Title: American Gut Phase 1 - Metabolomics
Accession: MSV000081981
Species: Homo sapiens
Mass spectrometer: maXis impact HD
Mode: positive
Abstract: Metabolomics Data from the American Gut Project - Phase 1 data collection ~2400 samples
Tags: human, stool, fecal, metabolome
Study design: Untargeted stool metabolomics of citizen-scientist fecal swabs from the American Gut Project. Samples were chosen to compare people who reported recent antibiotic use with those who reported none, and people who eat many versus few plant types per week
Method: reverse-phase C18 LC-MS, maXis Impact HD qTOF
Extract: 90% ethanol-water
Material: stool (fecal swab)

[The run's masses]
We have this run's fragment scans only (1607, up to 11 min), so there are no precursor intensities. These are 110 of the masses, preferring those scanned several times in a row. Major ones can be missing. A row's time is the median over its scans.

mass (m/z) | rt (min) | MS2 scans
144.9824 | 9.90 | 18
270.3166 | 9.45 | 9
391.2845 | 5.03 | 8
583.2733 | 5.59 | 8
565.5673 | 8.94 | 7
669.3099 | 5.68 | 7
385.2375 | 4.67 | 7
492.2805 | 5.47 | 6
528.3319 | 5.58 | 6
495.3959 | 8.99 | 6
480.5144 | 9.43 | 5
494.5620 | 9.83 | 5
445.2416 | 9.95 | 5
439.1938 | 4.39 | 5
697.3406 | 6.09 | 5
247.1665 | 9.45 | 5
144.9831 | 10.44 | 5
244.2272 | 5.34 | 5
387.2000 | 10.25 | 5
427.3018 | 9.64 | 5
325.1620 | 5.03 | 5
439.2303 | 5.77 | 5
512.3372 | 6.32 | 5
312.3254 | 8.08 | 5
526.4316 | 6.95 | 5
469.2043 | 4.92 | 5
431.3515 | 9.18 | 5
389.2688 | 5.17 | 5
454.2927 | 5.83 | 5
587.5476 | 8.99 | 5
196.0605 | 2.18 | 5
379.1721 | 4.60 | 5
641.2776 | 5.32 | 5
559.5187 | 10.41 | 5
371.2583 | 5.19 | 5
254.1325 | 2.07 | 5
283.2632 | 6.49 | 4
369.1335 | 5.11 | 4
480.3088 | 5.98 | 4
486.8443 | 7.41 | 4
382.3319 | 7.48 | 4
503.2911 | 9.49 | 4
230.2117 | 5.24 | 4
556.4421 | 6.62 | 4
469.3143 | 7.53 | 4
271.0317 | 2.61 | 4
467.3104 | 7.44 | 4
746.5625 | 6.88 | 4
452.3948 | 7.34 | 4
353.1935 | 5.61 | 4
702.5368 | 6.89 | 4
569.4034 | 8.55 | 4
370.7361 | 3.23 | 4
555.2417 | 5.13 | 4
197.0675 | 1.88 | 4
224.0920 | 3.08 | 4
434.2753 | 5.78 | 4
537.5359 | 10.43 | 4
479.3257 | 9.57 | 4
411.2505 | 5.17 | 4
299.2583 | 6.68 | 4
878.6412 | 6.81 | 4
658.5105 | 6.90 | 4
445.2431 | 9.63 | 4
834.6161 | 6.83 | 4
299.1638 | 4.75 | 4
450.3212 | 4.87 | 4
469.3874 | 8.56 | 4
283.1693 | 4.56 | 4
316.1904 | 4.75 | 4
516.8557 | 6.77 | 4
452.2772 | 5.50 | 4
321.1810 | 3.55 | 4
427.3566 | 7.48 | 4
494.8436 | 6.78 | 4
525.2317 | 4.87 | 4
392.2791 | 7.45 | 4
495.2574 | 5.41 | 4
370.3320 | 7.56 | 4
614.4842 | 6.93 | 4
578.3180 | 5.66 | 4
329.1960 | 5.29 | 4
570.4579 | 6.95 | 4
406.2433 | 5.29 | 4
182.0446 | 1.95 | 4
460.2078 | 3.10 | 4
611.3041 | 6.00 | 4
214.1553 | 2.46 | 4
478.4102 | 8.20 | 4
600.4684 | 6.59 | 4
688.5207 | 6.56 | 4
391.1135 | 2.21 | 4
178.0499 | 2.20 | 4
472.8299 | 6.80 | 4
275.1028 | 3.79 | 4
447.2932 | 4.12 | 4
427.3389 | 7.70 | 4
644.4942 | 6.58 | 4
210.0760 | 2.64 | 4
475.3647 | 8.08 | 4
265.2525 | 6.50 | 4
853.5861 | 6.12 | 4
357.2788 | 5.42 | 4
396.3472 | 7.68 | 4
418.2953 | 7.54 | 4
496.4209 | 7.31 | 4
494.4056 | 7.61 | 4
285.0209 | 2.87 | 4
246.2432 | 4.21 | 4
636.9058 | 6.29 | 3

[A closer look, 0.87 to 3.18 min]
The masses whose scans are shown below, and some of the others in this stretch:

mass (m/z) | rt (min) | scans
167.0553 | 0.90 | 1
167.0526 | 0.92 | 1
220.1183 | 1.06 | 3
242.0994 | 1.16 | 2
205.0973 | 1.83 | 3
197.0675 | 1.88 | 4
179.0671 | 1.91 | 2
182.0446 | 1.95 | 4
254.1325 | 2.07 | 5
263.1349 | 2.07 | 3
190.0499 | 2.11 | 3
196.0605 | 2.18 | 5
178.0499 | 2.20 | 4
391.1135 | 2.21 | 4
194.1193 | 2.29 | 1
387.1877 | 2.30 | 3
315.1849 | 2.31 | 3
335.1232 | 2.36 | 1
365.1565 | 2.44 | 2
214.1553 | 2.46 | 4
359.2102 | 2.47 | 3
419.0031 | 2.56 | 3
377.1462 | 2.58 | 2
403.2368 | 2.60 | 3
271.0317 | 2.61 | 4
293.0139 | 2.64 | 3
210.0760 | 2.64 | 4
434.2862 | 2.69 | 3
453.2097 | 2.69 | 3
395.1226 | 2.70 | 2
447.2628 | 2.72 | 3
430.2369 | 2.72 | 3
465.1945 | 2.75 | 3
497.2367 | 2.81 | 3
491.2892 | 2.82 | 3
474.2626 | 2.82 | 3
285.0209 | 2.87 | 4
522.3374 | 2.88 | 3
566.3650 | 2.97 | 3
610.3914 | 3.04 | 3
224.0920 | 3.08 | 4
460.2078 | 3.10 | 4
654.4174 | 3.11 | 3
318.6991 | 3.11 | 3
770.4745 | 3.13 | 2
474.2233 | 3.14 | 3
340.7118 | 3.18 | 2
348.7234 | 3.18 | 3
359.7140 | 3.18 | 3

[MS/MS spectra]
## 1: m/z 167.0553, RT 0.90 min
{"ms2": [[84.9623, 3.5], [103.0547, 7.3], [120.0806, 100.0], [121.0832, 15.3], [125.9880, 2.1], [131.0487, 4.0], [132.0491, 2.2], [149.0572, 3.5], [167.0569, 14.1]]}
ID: Tentative composition C6H7N4O2+. This spectrum alone may not be enough to confirm it. Much of the strong signal is not assigned to this ion.

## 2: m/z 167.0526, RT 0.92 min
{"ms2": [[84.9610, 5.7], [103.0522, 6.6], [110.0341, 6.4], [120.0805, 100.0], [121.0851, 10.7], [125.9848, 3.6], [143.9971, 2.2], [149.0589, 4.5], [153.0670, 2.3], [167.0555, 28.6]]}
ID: Formula: undetermined. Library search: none.

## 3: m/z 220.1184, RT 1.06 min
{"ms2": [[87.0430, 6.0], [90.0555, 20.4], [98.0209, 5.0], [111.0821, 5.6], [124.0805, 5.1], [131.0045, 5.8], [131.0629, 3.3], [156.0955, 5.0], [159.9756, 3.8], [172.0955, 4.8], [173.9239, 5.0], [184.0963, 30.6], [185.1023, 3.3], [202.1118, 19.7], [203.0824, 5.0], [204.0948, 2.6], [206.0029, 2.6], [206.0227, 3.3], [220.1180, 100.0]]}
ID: Tentatively pantothenic acid, CC(C)(CO)C(O)C(=O)NCCC(=O)O or a related isomer (C9H17NO5, [M+H]+).

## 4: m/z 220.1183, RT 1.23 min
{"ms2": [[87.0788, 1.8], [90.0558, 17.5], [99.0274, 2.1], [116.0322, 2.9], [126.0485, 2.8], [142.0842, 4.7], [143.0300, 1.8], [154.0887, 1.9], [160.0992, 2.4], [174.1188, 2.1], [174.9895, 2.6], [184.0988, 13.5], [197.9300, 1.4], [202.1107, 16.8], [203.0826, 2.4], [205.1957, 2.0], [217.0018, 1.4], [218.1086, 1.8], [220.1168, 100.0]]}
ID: Ion formula C9H18NO5+; adduct and structure open. A better scan would help confirm this.

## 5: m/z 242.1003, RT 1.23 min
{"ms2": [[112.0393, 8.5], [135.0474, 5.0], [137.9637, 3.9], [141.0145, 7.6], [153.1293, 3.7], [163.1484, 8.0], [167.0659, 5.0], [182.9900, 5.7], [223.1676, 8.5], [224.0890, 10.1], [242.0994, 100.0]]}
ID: Tentative composition C9H17NNaO5+.

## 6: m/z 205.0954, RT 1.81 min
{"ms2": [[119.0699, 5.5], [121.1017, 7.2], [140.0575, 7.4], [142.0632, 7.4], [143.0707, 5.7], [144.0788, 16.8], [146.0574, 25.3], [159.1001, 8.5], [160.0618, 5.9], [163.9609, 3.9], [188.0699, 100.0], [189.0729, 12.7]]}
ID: By mass alone: 143.0707 C7H11O3+. Formula: undetermined. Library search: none.

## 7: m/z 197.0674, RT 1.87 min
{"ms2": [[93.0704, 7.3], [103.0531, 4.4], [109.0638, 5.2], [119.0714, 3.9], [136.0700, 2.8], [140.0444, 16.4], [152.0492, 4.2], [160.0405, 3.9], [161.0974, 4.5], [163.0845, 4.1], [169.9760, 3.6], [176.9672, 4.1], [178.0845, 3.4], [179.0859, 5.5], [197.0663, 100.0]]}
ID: Ion formula C7H9N4O3+; adduct and structure open. A better scan would help confirm this.

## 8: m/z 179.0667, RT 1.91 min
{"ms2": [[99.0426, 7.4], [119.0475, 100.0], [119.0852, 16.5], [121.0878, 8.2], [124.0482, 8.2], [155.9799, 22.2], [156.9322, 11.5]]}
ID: Tentative composition C8H12NaO3+. A better scan would help confirm this. Estimated probability 0.85.
Peak assignments: 119.0475 C6H8NaO+ loss of C2H4O2

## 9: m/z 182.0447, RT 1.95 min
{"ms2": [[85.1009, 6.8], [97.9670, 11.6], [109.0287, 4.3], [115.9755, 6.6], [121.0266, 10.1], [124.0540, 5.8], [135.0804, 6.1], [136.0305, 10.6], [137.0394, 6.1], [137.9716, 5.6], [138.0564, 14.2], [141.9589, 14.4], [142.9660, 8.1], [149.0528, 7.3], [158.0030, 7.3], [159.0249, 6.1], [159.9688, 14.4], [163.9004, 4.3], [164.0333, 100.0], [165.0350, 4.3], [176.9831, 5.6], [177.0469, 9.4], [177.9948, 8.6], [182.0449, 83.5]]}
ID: Likely formula C8H7NO4 ([M+H]+, ion C8H8NO4+). Estimated probability 0.82.
Possible structures for C8H7NO4 [M+H]+ (probability): 3-Aminophthalic acid, Nc1cccc(C(=O)O)c1C(=O)O (0.13) | 2-hydroxy-5-[(E)-hydroxyiminomethyl]benzoic acid, O=C(O)c1cc(C=NO)ccc1O (0.04) | 4-aminophthalic acid, Nc1ccc(C(=O)O)c(C(=O)O)c1 (0.03) | not listed (0.80)
Peak assignments: 182.0449 C8H8NO4+ precursor | 164.0333 C8H6NO3+ loss of H2O | 109.0287 C6H5O2+ loss of C2H3NO2

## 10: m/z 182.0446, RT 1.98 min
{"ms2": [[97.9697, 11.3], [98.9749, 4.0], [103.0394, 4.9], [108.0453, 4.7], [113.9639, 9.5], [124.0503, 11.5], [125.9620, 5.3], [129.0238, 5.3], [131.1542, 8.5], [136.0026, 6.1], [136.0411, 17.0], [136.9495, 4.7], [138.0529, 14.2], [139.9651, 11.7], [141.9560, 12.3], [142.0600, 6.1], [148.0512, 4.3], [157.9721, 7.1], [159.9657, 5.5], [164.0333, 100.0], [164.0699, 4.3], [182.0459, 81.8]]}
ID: Likely formula C8H7NO4 ([M+H]+, ion C8H8NO4+). A better scan would help confirm this. Estimated probability 0.85.
Peak assignments: 182.0459 C8H8NO4+ precursor | 164.0333 C8H6NO3+ loss of H2O

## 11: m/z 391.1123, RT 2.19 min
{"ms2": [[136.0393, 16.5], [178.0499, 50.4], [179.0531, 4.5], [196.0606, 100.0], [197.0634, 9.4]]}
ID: Ion formula C18H19N2O8+; adduct and structure open. Estimated probability 1.00. Likely class: Benzene and substituted derivatives.
Peak assignments: 196.0606 C9H10NO4+ | 178.0499 C9H8NO3+ | 136.0393 C7H6NO2+

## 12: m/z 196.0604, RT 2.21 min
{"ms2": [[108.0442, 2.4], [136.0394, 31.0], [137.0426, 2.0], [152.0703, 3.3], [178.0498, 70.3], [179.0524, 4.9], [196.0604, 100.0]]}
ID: Ion formula C9H10NO4+; adduct and structure open. Estimated probability 1.00.
Peak assignments: 196.0604 C9H10NO4+ precursor | 178.0498 C9H8NO3+ loss of H2O | 152.0703 C8H10NO2+ loss of CO2 | 136.0394 C7H6NO2+ loss of C2H4O2

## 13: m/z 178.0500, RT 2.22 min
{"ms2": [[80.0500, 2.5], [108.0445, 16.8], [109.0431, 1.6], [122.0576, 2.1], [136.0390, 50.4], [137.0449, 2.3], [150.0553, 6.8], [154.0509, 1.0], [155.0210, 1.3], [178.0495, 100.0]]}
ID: Ion formula C9H8NO3+; adduct and structure open. Estimated probability 1.00. Likely class: Benzene and substituted derivatives.
Peak assignments: 178.0495 C9H8NO3+ precursor | 150.0553 C8H8NO2+ loss of CO | 136.0390 C7H6NO2+ loss of C2H2O | 108.0445 C6H6NO+ loss of C3H2O2 | 80.0500 C5H6N+ loss of C4H2O3

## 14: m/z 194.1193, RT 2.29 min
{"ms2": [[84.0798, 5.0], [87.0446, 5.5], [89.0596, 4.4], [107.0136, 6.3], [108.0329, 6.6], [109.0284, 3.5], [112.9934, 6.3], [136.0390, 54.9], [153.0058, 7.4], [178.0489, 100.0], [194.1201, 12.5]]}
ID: By mass alone: 87.0446 C4H7O2+. Formula: undetermined. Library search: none.

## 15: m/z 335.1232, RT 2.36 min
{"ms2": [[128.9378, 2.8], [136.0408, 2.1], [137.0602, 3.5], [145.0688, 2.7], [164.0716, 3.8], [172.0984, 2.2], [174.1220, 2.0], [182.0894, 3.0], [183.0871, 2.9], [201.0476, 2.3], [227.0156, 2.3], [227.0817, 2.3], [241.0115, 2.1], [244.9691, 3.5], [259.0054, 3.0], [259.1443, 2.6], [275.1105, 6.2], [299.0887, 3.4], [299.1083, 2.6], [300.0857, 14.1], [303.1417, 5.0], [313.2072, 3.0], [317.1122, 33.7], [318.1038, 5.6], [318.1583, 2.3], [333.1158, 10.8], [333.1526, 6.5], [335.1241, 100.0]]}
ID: Tentative composition C16H19N2O6+. A better scan would help confirm this. Estimated probability 0.63.
Peak assignments: 335.1241 C16H19N2O6+ precursor | 317.1122 C16H17N2O5+ loss of H2O | 300.0857 C16H14NO5+ loss of H2O + NH3 | 227.0817 C13H11N2O2+ | 137.0602 C8H9O2+

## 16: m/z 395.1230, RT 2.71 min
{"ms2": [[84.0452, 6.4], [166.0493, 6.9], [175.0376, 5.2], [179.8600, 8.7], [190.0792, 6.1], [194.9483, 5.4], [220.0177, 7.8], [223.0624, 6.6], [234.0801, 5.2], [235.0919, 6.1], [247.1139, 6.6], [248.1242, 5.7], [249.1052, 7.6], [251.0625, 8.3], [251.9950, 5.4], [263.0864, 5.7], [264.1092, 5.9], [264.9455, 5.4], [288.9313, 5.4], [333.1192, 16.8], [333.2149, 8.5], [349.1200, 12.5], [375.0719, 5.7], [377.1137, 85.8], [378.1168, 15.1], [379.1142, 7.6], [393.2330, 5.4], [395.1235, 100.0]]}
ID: By mass alone: 84.0452 C4H6NO+. Ranked ion formulas (unconfirmed): C19H21F2N2O3S+, score 0.49. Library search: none.

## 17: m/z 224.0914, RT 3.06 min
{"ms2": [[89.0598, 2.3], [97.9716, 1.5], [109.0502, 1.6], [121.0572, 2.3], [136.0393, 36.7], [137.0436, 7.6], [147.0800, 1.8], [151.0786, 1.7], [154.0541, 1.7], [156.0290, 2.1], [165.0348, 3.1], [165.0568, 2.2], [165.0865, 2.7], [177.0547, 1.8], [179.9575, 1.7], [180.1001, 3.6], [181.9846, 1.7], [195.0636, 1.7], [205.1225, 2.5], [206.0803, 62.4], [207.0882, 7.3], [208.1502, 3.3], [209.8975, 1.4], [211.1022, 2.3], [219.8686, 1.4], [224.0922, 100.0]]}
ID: Likely formula C11H13NO4 ([M+H]+, ion C11H14NO4+). Estimated probability 0.96.
Possible structures for C11H13NO4 [M+H]+ (probability): 5-(butanoylamino)-2-hydroxybenzoic acid, CCCC(=O)Nc1ccc(O)c(C(=O)O)c1 (0.47) | 2-hydroxy-5-(2-methylpropanoylamino)benzoic acid, CC(C)C(=O)Nc1ccc(O)c(C(=O)O)c1 (0.07) | not listed (0.46)
Peak assignments: 224.0922 C11H14NO4+ precursor | 207.0882 C11H13NO3+• | 206.0803 C11H12NO3+ loss of H2O | 136.0393 C7H6NO2+ loss of C4H8O2

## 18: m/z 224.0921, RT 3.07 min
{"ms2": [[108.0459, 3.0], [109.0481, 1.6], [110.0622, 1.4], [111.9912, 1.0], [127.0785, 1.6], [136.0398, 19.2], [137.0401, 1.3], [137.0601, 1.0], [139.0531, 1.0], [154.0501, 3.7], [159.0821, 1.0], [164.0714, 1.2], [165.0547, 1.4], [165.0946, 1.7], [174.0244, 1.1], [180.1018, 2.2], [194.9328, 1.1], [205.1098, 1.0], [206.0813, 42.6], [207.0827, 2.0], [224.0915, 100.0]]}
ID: Likely formula C11H13NO4 ([M+H]+, ion C11H14NO4+). Estimated probability 0.97. Likely class: Benzene and substituted derivatives.
Possible structures for C11H13NO4 [M+H]+ (probability): 5-(butanoylamino)-2-hydroxybenzoic acid, CCCC(=O)Nc1ccc(O)c(C(=O)O)c1 (0.47) | 2-hydroxy-5-(2-methylpropanoylamino)benzoic acid, CC(C)C(=O)Nc1ccc(O)c(C(=O)O)c1 (0.07) | not listed (0.46)
Peak assignments: 224.0915 C11H14NO4+ precursor | 206.0813 C11H12NO3+ loss of H2O | 180.1018 C10H14NO2+ loss of CO2 | 154.0501 C7H8NO3+ loss of C4H6O | 136.0398 C7H6NO2+ loss of C4H8O2

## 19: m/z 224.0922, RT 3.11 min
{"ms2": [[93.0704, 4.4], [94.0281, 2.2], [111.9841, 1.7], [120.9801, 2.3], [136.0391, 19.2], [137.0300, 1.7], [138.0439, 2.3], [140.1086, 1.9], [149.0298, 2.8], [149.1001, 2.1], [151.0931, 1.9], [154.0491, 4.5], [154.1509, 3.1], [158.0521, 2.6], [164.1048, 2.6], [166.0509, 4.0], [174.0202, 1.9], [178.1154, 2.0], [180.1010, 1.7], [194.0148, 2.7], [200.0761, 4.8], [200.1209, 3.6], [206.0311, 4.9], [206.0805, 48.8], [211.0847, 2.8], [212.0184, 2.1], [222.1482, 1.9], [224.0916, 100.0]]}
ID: Likely formula C11H13NO4 ([M+H]+, ion C11H14NO4+). Estimated probability 0.94.
Possible structures for C11H13NO4 [M+H]+ (probability): 5-(butanoylamino)-2-hydroxybenzoic acid, CCCC(=O)Nc1ccc(O)c(C(=O)O)c1 (0.29) | not listed (0.71)
Peak assignments: 224.0916 C11H14NO4+ precursor | 206.0805 C11H12NO3+ loss of H2O | 154.0491 C7H8NO3+ loss of C4H6O | 136.0391 C7H6NO2+ loss of C4H8O2 | 94.0281 C5H4NO+ | 93.0704 C7H9+

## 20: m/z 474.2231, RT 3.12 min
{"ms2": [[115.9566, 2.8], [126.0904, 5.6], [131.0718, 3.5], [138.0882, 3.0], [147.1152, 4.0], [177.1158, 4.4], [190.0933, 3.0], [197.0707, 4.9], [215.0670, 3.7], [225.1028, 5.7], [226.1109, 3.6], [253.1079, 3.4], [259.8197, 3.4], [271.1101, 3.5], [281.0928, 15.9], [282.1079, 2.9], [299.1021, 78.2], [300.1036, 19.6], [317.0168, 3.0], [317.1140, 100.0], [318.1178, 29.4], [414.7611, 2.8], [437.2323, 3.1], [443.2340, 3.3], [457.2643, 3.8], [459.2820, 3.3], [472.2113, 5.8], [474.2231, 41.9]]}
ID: Ion formula C24H32N3O7+; adduct and structure open. Estimated probability 0.96.
Peak assignments: 474.2231 C24H32N3O7+ precursor | 317.1140 C16H17N2O5+ | 299.1021 C16H15N2O4+ | 281.0928 C16H13N2O3+ | 225.1028 C14H13N2O+ | 197.0707 C12H9N2O+ | 126.0904 C7H12NO+

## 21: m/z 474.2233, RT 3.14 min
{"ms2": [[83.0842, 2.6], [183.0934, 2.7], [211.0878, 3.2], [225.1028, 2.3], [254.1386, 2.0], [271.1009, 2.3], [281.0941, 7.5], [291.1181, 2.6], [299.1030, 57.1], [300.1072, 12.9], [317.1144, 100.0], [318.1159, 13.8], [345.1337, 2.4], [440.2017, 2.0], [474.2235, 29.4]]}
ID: Ion formula C24H32N3O7+; adduct and structure open. Estimated probability 0.96.
Peak assignments: 474.2235 C24H32N3O7+ precursor | 317.1144 C16H17N2O5+ | 299.1030 C16H15N2O4+ | 281.0941 C21H13O+

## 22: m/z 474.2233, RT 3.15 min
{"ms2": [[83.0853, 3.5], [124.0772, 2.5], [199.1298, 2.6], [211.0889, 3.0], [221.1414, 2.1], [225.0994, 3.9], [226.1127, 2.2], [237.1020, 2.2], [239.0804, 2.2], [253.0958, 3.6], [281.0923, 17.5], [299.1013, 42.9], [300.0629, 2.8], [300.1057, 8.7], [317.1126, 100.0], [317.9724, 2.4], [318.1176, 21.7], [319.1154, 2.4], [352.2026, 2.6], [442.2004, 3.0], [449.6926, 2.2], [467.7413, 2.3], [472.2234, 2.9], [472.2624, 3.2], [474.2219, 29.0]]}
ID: Ion formula C24H32N3O7+; adduct and structure open. Estimated probability 0.96.
Peak assignments: 474.2219 C24H32N3O7+ precursor | 317.1126 C16H17N2O5+ | 299.1013 C16H15N2O4+ | 281.0923 C16H13N2O3+

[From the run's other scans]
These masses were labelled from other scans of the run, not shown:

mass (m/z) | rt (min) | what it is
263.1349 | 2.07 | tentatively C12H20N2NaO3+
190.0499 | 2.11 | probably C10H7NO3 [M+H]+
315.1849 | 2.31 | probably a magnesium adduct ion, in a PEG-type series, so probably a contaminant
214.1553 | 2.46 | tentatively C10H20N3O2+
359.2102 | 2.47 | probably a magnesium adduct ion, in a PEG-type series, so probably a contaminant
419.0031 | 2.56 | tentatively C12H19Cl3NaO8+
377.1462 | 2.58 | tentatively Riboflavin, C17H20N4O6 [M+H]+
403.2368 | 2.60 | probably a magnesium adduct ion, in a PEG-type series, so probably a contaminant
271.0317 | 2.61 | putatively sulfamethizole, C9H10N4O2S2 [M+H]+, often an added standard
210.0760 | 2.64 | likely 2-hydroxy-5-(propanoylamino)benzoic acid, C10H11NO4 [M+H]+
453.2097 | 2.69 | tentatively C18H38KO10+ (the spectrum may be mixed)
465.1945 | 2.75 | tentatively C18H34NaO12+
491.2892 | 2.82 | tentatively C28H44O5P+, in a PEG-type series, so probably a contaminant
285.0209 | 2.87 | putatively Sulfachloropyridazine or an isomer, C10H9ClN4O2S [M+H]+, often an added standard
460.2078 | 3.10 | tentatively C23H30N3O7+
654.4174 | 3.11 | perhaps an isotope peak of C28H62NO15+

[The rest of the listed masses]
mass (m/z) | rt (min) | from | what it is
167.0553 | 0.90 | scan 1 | tentatively C6H7N4O2+ (the spectrum may be mixed)
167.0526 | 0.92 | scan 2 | unassigned
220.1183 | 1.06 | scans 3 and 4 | tentatively pantothenic acid or an isomer, C9H17NO5 [M+H]+
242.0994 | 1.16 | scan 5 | tentatively C9H17NNaO5+
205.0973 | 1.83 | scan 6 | unassigned
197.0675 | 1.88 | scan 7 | probably C7H9N4O3+
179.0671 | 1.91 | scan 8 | tentatively C8H12NaO3+
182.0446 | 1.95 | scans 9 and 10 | probably C8H7NO4 [M+H]+
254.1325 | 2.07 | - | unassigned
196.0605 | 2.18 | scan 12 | C9H10NO4+
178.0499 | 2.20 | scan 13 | C9H8NO3+
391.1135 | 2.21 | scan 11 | C18H19N2O8+
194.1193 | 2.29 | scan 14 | unassigned
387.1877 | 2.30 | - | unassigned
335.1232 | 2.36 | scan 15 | tentatively C16H19N2O6+
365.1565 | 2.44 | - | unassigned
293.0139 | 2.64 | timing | probably [M+Na]+ of the molecule that gives 271.0317 (putatively sulfamethizole), often an added standard
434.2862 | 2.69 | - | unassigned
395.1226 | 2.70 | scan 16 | unassigned
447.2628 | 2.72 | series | likely a PEG-type polymer or detergent, in a series 44.026 Da apart in neutral mass
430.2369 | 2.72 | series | likely a PEG-type polymer or detergent, in a series 44.026 Da apart in neutral mass
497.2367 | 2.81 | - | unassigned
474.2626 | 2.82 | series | likely a PEG-type polymer or detergent, in a series 44.026 Da apart in neutral mass
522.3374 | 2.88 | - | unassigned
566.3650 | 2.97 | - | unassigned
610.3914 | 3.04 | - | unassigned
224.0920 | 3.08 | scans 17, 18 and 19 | probably C11H13NO4 [M+H]+
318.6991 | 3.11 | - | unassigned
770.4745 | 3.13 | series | likely a PEG-type polymer or detergent, in a series 44.026 Da apart in neutral mass
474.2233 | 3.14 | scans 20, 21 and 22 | C24H32N3O7+
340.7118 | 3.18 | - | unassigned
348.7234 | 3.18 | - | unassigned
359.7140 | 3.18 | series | likely a PEG-type polymer or detergent, in a series 44.026 Da apart in neutral mass

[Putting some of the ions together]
- At 2.61 min, 2 masses probably come from one molecule, putatively sulfamethizole (C9H10N4O2S2), often an added standard: 271.0317 [M+H]+ and 293.0139 [M+Na]+.